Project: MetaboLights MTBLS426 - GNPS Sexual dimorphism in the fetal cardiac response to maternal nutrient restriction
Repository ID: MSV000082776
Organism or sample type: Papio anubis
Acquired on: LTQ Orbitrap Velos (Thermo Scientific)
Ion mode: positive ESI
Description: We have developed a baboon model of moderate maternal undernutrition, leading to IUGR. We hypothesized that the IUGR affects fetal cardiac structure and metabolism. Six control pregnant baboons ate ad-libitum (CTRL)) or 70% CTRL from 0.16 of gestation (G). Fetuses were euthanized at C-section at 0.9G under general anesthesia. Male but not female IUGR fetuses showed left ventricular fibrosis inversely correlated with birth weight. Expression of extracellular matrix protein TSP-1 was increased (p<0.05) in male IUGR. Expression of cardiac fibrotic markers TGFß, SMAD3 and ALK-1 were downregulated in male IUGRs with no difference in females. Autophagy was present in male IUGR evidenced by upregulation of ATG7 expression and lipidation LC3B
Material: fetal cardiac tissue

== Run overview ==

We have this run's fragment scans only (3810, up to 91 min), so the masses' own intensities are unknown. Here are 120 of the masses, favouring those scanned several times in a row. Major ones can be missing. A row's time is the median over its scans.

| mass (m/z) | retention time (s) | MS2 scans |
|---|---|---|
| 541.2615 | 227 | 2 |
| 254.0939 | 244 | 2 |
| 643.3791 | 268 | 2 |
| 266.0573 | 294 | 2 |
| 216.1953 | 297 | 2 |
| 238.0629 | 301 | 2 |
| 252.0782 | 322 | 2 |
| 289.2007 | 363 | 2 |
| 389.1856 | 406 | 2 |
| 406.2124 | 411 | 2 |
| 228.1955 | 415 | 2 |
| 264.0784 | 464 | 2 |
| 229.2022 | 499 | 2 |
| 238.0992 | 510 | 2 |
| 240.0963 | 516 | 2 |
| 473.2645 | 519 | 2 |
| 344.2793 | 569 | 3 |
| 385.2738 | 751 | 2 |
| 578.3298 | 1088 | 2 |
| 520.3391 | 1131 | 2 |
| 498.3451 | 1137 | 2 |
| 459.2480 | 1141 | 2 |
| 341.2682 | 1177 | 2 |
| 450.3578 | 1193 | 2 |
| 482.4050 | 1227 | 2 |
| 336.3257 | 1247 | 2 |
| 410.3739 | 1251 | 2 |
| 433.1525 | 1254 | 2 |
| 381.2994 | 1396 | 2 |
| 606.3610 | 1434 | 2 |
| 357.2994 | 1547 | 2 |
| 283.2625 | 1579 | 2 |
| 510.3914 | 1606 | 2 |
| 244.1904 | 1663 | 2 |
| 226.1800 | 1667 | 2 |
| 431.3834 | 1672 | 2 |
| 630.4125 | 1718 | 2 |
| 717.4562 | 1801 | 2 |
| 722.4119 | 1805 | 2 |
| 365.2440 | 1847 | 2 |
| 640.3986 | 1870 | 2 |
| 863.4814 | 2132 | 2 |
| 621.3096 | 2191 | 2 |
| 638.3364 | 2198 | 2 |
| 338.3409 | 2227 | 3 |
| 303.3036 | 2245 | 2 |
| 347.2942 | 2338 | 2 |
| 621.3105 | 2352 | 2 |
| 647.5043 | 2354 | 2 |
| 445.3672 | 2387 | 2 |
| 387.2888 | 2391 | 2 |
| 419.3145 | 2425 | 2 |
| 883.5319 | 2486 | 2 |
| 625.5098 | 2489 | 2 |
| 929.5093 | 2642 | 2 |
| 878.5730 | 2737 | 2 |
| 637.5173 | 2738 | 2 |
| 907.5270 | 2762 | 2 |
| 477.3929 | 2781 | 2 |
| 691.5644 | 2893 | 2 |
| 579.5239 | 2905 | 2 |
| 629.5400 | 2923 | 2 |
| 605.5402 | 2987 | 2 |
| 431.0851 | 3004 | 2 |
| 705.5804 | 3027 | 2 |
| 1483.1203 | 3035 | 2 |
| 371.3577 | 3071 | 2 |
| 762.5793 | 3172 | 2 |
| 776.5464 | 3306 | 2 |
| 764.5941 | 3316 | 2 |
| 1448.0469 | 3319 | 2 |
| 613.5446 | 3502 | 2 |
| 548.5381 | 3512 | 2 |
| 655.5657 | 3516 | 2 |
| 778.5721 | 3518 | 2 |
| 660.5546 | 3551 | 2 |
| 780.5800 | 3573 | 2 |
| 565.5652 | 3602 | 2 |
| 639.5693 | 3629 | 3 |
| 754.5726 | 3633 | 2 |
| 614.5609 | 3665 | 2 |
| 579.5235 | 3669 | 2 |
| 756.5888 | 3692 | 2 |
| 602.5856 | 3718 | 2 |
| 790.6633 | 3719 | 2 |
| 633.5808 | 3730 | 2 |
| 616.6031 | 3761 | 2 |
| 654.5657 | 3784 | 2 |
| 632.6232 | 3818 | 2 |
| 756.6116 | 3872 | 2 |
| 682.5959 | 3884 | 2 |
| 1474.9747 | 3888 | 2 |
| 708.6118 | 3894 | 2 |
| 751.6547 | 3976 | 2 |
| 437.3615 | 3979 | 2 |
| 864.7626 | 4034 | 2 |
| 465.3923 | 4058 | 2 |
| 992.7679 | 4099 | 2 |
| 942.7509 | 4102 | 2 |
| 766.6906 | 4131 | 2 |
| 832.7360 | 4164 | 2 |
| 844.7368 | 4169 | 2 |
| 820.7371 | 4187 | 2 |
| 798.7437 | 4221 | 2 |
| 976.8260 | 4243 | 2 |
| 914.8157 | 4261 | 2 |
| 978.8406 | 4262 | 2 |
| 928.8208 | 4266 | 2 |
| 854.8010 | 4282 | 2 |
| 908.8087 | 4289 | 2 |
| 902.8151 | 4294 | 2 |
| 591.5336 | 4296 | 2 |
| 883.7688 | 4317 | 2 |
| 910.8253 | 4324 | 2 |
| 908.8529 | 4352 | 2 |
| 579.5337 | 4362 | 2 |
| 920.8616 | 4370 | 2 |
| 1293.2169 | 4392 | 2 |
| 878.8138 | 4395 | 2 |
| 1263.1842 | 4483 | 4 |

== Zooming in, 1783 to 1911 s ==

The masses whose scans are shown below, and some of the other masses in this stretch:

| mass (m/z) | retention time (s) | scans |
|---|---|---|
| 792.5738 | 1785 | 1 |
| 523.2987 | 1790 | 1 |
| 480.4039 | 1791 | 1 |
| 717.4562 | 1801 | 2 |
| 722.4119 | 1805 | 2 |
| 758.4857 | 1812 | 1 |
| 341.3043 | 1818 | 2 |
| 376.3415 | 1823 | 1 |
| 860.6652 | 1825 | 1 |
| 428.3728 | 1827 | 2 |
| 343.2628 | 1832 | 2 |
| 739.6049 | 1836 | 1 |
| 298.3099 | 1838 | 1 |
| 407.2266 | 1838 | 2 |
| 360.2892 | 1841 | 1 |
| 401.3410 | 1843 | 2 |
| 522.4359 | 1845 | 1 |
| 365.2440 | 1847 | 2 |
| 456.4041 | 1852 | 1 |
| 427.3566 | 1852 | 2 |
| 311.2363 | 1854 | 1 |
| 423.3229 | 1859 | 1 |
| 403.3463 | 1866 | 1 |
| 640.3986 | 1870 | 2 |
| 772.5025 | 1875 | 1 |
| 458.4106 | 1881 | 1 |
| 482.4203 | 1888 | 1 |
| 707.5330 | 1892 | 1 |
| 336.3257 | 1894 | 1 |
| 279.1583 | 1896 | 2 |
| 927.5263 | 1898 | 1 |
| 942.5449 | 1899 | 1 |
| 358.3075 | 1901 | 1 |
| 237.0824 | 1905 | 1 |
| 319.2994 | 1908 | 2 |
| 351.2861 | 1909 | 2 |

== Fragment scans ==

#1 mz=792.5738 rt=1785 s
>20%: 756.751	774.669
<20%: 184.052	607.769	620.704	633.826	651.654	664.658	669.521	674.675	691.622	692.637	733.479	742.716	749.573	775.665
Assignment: Best ion formula, uncertain: C42H83NO10P+. Much of the strong signal is not assigned to this ion.

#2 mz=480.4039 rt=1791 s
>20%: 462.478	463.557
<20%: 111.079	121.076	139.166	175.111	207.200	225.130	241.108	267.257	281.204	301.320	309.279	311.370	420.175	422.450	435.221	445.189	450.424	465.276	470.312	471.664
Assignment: Best ion formula, uncertain: C29H54NO4+. This scan alone may not settle the call. Much of the strong signal is not assigned to this ion.

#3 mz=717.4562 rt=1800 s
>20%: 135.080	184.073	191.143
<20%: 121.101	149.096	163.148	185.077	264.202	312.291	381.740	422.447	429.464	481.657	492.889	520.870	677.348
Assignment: Low-mass fragments fit 163.148 C12H19+, 149.096 C10H13O+.

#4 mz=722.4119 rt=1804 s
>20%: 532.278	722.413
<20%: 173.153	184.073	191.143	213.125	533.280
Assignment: [M+Na]+ of C42H57N3O6; best candidate, uncertain: Antioxidant TH-1790, Cc1cc(C(C)(C)C)c(O)c(C)c1Cn1c(=O)n(Cc2c(C)cc(C(C)(C)C)c(O)c2C)c(=O)n(Cc2c(C)cc(C(C)(C)C)c(O)c2C)c1=O. Estimated probability 0.56.
Peak formulas, by exact mass: m/z 213.125 C13H18NaO+; m/z 722.413 C42H57N3NaO6+ precursor
Structure candidates for C42H57N3O6 [M+Na]+, most likely first: Antioxidant TH-1790, Cc1cc(C(C)(C)C)c(O)c(C)c1Cn1c(=O)n(Cc2c(C)cc(C(C)(C)C)c(O)c2C)c(=O)n(Cc2c(C)cc(C(C)(C)C)c(O)c2C)c1=O, p=0.56; CCc1cc(Cn2c(=O)n(Cc3cc(CC)c(O)c(C(C)(C)C)c3)c(=O)n(Cc3cc(CC)c(O)c(C(C)(C)C)c3)c2=O)cc(C(C)(C)C)c1O, p=0.04; CC(C)c1cc(Cn2c(=O)n(Cc3cc(C(C)C)c(O)c(C(C)C)c3)c(=O)n(Cc3cc(C(C)C)c(O)c(C(C)C)c3)c2=O)cc(C(C)C)c1O, p=0.04; something else, p=0.36

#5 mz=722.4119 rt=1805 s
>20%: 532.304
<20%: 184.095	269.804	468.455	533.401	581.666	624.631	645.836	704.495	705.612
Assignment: [M+Na]+ of C42H57N3O6; best candidate, uncertain: Antioxidant TH-1790, Cc1cc(C(C)(C)C)c(O)c(C)c1Cn1c(=O)n(Cc2c(C)cc(C(C)(C)C)c(O)c2C)c(=O)n(Cc2c(C)cc(C(C)(C)C)c(O)c2C)c1=O. Estimated probability 0.53. Likely class: Benzene and substituted derivatives. This scan alone may not settle the call.
Structure candidates for C42H57N3O6 [M+Na]+, most likely first: Antioxidant TH-1790, Cc1cc(C(C)(C)C)c(O)c(C)c1Cn1c(=O)n(Cc2c(C)cc(C(C)(C)C)c(O)c2C)c(=O)n(Cc2c(C)cc(C(C)(C)C)c(O)c2C)c1=O, p=0.53; CCc1cc(Cn2c(=O)n(Cc3cc(CC)c(O)c(C(C)(C)C)c3)c(=O)n(Cc3cc(CC)c(O)c(C(C)(C)C)c3)c2=O)cc(C(C)(C)C)c1O, p=0.03; CC(C)c1cc(Cn2c(=O)n(Cc3cc(C(C)C)c(O)c(C(C)C)c3)c(=O)n(Cc3cc(C(C)C)c(O)c(C(C)C)c3)c2=O)cc(C(C)C)c1O, p=0.03; something else, p=0.41

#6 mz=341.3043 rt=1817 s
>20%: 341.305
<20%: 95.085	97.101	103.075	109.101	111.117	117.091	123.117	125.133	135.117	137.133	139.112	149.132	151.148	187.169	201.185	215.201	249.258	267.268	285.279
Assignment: The ion is C21H41O3+. Estimated probability 1.00.
Peak formulas, by exact mass: m/z 95.085 C7H11+; m/z 97.101 C7H13+; m/z 103.075 C5H11O2+; m/z 109.101 C8H13+; m/z 111.117 C8H15+; m/z 117.091 C6H13O2+; m/z 123.117 C9H15+; m/z 125.133 C9H17+; m/z 135.117 C10H15+; m/z 137.133 C10H17+; m/z 139.112 C9H15O+; m/z 149.132 C11H17+; m/z 151.148 C11H19+; m/z 187.169 C11H23O2+; m/z 201.185 C12H25O2+; m/z 215.201 C13H27O2+; m/z 249.258 C18H33+ loss of C3H8O3; m/z 267.268 C18H35O+ loss of C3H6O2; m/z 285.279 C18H37O2+ loss of C3H4O; m/z 341.305 C21H41O3+ precursor

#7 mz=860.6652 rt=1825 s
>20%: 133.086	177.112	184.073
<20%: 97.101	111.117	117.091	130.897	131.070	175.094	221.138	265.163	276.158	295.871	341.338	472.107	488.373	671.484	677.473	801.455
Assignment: Low-mass fragments fit 133.086 C6H13O3+, 131.070 C6H11O3+, 97.101 C7H13+. Possible markers: 133.086 (polyethylene glycol unit).

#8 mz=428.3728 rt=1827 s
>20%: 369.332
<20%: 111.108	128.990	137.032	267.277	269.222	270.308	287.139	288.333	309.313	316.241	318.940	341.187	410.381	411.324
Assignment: Best ion formula, uncertain: C25H50NO4+. Much of the strong signal is not assigned to this ion.

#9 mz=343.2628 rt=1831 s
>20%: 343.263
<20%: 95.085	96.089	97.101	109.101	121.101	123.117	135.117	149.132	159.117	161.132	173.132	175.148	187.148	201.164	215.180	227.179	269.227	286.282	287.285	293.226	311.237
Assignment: Tentatively the lipid FA 22:6 methyl ester (C23H34O2, [M+H]+). Estimated probability 0.58.
Peak formulas, by exact mass: m/z 95.085 C7H11+; m/z 97.101 C7H13+; m/z 109.101 C8H13+; m/z 121.101 C9H13+; m/z 123.117 C9H15+; m/z 135.117 C10H15+; m/z 149.132 C11H17+; m/z 159.117 C12H15+; m/z 161.132 C12H17+; m/z 173.132 C13H17+; m/z 175.148 C13H19+; m/z 187.148 C14H19+; m/z 201.164 C15H21+; m/z 215.180 C16H23+; m/z 227.179 C17H23+; m/z 269.227 C20H29+ loss of C3H6O2; m/z 293.226 C22H29+; m/z 311.237 C22H31O+ loss of CH4O; m/z 343.263 C23H35O2+ precursor

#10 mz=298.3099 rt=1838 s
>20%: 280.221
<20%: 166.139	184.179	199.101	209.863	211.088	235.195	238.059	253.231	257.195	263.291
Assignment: The ion is C19H40NO+. Much of the strong signal is not assigned to this ion.

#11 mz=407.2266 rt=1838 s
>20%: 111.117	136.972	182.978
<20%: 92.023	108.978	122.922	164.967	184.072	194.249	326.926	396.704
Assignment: C20H39O4S2+; most likely C20H38O4S2 as [M+H]+. No structure assigned. Estimated probability 0.97.
Peak formulas, by exact mass: m/z 108.978 C2H5OS2+; m/z 111.117 C8H15+; m/z 136.972 C3H5O2S2+; m/z 164.967 C4H5O3S2+; m/z 182.978 C4H7O4S2+
Structure candidates for C20H38O4S2 [M+H]+, most likely first: CCCCC(CC)COC(=O)CSSCC(=O)OCC(CC)CCCC, p=0.26; CC(C)CCCCCOC(=O)CSSCC(=O)OCCCCCC(C)C, p=0.12; octyl 2-[(2-octoxy-2-oxoethyl)disulfanyl]acetate, CCCCCCCCOC(=O)CSSCC(=O)OCCCCCCCC, p=0.06; something else, p=0.56

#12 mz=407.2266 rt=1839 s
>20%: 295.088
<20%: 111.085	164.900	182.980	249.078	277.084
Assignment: The ion is C20H39O4S2+. This scan alone may not settle the call. Much of the strong signal is not assigned to this ion.

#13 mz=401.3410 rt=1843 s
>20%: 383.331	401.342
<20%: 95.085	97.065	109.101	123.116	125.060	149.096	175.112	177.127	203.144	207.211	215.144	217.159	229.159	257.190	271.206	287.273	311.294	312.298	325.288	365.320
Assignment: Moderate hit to 7-alpha-hydroxy-4-cholesten-3-one, C12(C)CCC3C(C(O)CC4=CC(=O)CCC43C)C1CCC2C(C)CCCC(C)C; C27H44O2 as [M+H]+. The formula is firmer than the structure. Ambiguous: 7alpha-Hydroxy-4-cholesten-3-one (CC(C)CCCC(C)C1CCC2C3C(O)C=C4CC(=O)CCC4(C)C3CCC12C) fits too.
Peak formulas, by exact mass: m/z 95.085 C7H11+; m/z 97.065 C6H9O+; m/z 109.101 C8H13+; m/z 123.116 C9H15+; m/z 125.060 C7H9O2+; m/z 149.096 C10H13O+; m/z 175.112 C12H15O+; m/z 177.127 C12H17O+; m/z 203.144 C14H19O+; m/z 207.211 C15H27+; m/z 217.159 C15H21O+; m/z 229.159 C16H21O+; m/z 257.190 C18H25O+; m/z 271.206 C19H27O+; m/z 287.273 C21H35+; m/z 325.288 C24H37+ loss of C3H8O2; m/z 365.320 C27H41+ loss of 2 H2O; m/z 383.331 C27H43O+ loss of H2O; m/z 401.342 C27H45O2+ precursor

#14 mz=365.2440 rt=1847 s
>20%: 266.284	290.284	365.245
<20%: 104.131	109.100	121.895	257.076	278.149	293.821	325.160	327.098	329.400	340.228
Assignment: Best ion formula, uncertain: C23H34NaO2+. Another ion of the same compound would help confirm this.

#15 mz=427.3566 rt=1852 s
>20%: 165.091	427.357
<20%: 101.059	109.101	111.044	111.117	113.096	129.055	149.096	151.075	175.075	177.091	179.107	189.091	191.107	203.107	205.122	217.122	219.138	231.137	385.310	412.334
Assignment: The ion is C29H47O2+. Estimated probability 1.00.
Peak formulas, by exact mass: m/z 165.091 C10H13O2+; m/z 175.075 C11H11O2+; m/z 189.091 C12H13O2+; m/z 191.107 C12H15O2+; m/z 203.107 C13H15O2+; m/z 205.122 C13H17O2+; m/z 219.138 C14H19O2+; m/z 427.357 C29H47O2+ precursor
Structure candidates for C29H46O2 [M+H]+, most likely first: CC(C)=CCCC(C)=CCCC(C)CCCC1(C)CCc2c(C)c(O)c(C)c(C)c2O1, p=0.46; CC(C)=CCCC(C)=CCCC(C)=CCCC(C)CCc1c(C)c(O)c(C)c(C)c1O, p=0.06; something else, p=0.48

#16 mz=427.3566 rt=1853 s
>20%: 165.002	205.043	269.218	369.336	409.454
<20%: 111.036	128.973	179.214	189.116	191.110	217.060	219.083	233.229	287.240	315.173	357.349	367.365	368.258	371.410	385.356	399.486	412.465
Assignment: The ion is C29H47O2+. This scan alone may not settle the call. Much of the strong signal is not assigned to this ion.

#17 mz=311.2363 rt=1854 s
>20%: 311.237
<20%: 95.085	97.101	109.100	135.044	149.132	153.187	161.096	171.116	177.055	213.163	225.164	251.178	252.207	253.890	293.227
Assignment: Best ion formula, uncertain: C22H31O+. Estimated probability 0.82.
Peak formulas, by exact mass: m/z 95.085 C7H11+; m/z 97.101 C7H13+; m/z 109.100 C8H13+; m/z 149.132 C11H17+; m/z 161.096 C11H13O+; m/z 171.116 C13H15+; m/z 213.163 C16H21+ loss of C6H10O; m/z 225.164 C17H21+ loss of C5H10O; m/z 251.178 C19H23+ loss of C3H8O; m/z 293.227 C22H29+ loss of H2O; m/z 311.237 C22H31O+ precursor
Structure candidates, most likely first: CC12CCC(O)CC1CCC1C2CCC23CC=CC(=O)C2CCC13 as [M+H-H2O]+, p=0.13; CC12CCC(O)CC1CCC1C2CCC23C=CC(=O)CC2CCC13 as [M+H-H2O]+, p=0.05; CCC1CCC2C3CCC4(C)C=CC(=O)C=C4C=C3CCC12C as [M+H]+, p=0.04; something else, p=0.78

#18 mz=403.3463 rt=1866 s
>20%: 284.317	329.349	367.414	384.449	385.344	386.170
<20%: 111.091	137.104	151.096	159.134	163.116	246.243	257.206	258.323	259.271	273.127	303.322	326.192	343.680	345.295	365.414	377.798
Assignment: Low-mass fragments fit 111.091 C6H11N2+.

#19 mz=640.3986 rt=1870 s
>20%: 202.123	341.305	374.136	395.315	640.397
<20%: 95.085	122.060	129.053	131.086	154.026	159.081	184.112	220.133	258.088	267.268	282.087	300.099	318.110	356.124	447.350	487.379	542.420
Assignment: Candidate ion formulas, none certain: C34H59NO8P+, score 0.09. Low-mass fragments fit 131.086 C10H11+.

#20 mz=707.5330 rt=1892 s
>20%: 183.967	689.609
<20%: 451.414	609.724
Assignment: Best ion formula, uncertain: C37H76N2O8P+. Much of the strong signal is not assigned to this ion.

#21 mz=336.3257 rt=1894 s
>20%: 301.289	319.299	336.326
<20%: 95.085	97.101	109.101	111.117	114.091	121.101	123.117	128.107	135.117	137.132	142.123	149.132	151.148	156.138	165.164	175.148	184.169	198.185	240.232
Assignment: The ion is C22H42NO+. Estimated probability 0.99.
Peak formulas, by exact mass: m/z 95.085 C7H11+; m/z 97.101 C7H13+; m/z 109.101 C8H13+; m/z 111.117 C8H15+; m/z 114.091 C6H12NO+; m/z 121.101 C9H13+; m/z 123.117 C9H15+; m/z 128.107 C7H14NO+; m/z 135.117 C10H15+; m/z 137.132 C10H17+; m/z 142.123 C8H16NO+; m/z 149.132 C11H17+; m/z 151.148 C11H19+; m/z 156.138 C9H18NO+; m/z 165.164 C12H21+; m/z 175.148 C13H19+; m/z 184.169 C11H22NO+; m/z 198.185 C12H24NO+; m/z 240.232 C15H30NO+ loss of C7H12; m/z 301.289 C22H37+ loss of H2O + NH3; m/z 319.299 C22H39O+ loss of NH3; m/z 336.326 C22H42NO+ precursor

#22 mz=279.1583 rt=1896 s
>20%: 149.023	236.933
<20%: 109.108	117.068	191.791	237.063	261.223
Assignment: C16H23O4+; most likely C16H22O4 as [M+H]+. No structure assigned.

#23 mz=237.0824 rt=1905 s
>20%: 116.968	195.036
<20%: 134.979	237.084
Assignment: Reads as inorganic or metal-containing ion. Estimated probability 0.93.

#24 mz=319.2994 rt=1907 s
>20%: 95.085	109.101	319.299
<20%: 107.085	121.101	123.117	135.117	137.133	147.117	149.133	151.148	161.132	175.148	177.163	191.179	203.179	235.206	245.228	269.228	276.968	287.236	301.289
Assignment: The ion is C22H39O+. Estimated probability 1.00.
Peak formulas, by exact mass: m/z 95.085 C7H11+; m/z 107.085 C8H11+; m/z 109.101 C8H13+; m/z 121.101 C9H13+; m/z 123.117 C9H15+; m/z 135.117 C10H15+; m/z 137.133 C10H17+; m/z 147.117 C11H15+; m/z 149.133 C11H17+; m/z 151.148 C11H19+; m/z 161.132 C12H17+; m/z 175.148 C13H19+; m/z 177.163 C13H21+; m/z 191.179 C14H23+; m/z 203.179 C15H23+; m/z 235.206 C16H27O+ loss of C6H12; m/z 301.289 C22H37+ loss of H2O; m/z 319.299 C22H39O+ precursor

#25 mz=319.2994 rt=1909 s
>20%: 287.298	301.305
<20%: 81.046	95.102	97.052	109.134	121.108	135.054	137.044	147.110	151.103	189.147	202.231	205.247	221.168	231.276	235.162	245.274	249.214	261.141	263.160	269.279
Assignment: The ion is C22H39O+. This scan alone may not settle the call. Much of the strong signal is not assigned to this ion.

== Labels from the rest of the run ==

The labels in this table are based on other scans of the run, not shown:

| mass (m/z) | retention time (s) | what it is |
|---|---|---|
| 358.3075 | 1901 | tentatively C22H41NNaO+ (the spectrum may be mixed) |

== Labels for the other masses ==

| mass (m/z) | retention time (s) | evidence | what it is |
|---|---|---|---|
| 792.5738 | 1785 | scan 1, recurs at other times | tentatively C42H83NO10P+ (the spectrum may be mixed) (perhaps background, or a peak's tail) |
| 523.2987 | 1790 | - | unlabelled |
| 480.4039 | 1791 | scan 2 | tentatively C29H54NO4+ (the spectrum may be mixed) |
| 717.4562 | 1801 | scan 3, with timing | probably [M+NH4]+ of the molecule that gives 722.4119 (tentatively Antioxidant TH-1790), usually a lab contaminant |
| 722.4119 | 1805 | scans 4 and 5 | tentatively Antioxidant TH-1790, C42H57N3O6 [M+Na]+, usually a lab contaminant |
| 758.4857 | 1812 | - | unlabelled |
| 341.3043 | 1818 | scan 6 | C21H41O3+ |
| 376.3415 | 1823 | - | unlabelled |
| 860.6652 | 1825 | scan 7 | unlabelled |
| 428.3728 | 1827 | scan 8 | tentatively C25H50NO4+ (the spectrum may be mixed) |
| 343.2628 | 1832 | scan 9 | tentatively FA 22:6 methyl ester, C23H34O2 [M+H]+ |
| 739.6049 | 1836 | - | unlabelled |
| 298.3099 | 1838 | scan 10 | probably C19H40NO+ (the spectrum may be mixed) |
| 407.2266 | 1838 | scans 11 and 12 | probably C20H38O4S2 [M+H]+ |
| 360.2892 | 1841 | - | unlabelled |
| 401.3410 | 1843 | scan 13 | tentatively 7-alpha-hydroxy-4-cholesten-3-one or an isomer, C27H44O2 [M+H]+ |
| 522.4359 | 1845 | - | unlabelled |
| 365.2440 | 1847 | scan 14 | tentatively C23H34NaO2+ |
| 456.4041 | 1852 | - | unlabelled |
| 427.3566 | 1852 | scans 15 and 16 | C29H47O2+ |
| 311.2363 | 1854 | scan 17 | tentatively C22H31O+ |
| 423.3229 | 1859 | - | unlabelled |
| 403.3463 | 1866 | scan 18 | unlabelled |
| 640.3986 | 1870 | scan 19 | unlabelled |
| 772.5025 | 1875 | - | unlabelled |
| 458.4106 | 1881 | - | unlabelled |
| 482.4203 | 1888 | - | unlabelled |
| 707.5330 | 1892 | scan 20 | tentatively C37H76N2O8P+ (the spectrum may be mixed) |
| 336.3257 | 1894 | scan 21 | C22H42NO+ |
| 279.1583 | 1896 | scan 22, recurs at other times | probably C16H22O4 [M+H]+ (perhaps background, or a peak's tail) |
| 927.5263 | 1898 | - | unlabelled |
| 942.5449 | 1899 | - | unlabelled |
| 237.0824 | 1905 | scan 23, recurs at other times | probably an inorganic or metal-containing ion (perhaps background, or a peak's tail) |
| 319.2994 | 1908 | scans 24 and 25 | C22H39O+ |
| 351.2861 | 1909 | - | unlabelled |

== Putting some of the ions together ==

- At 1805 s, 2 masses probably come from one molecule, tentatively Antioxidant TH-1790 (C42H57N3O6), usually a lab contaminant: 722.4119 [M+Na]+ and 717.4562 [M+NH4]+.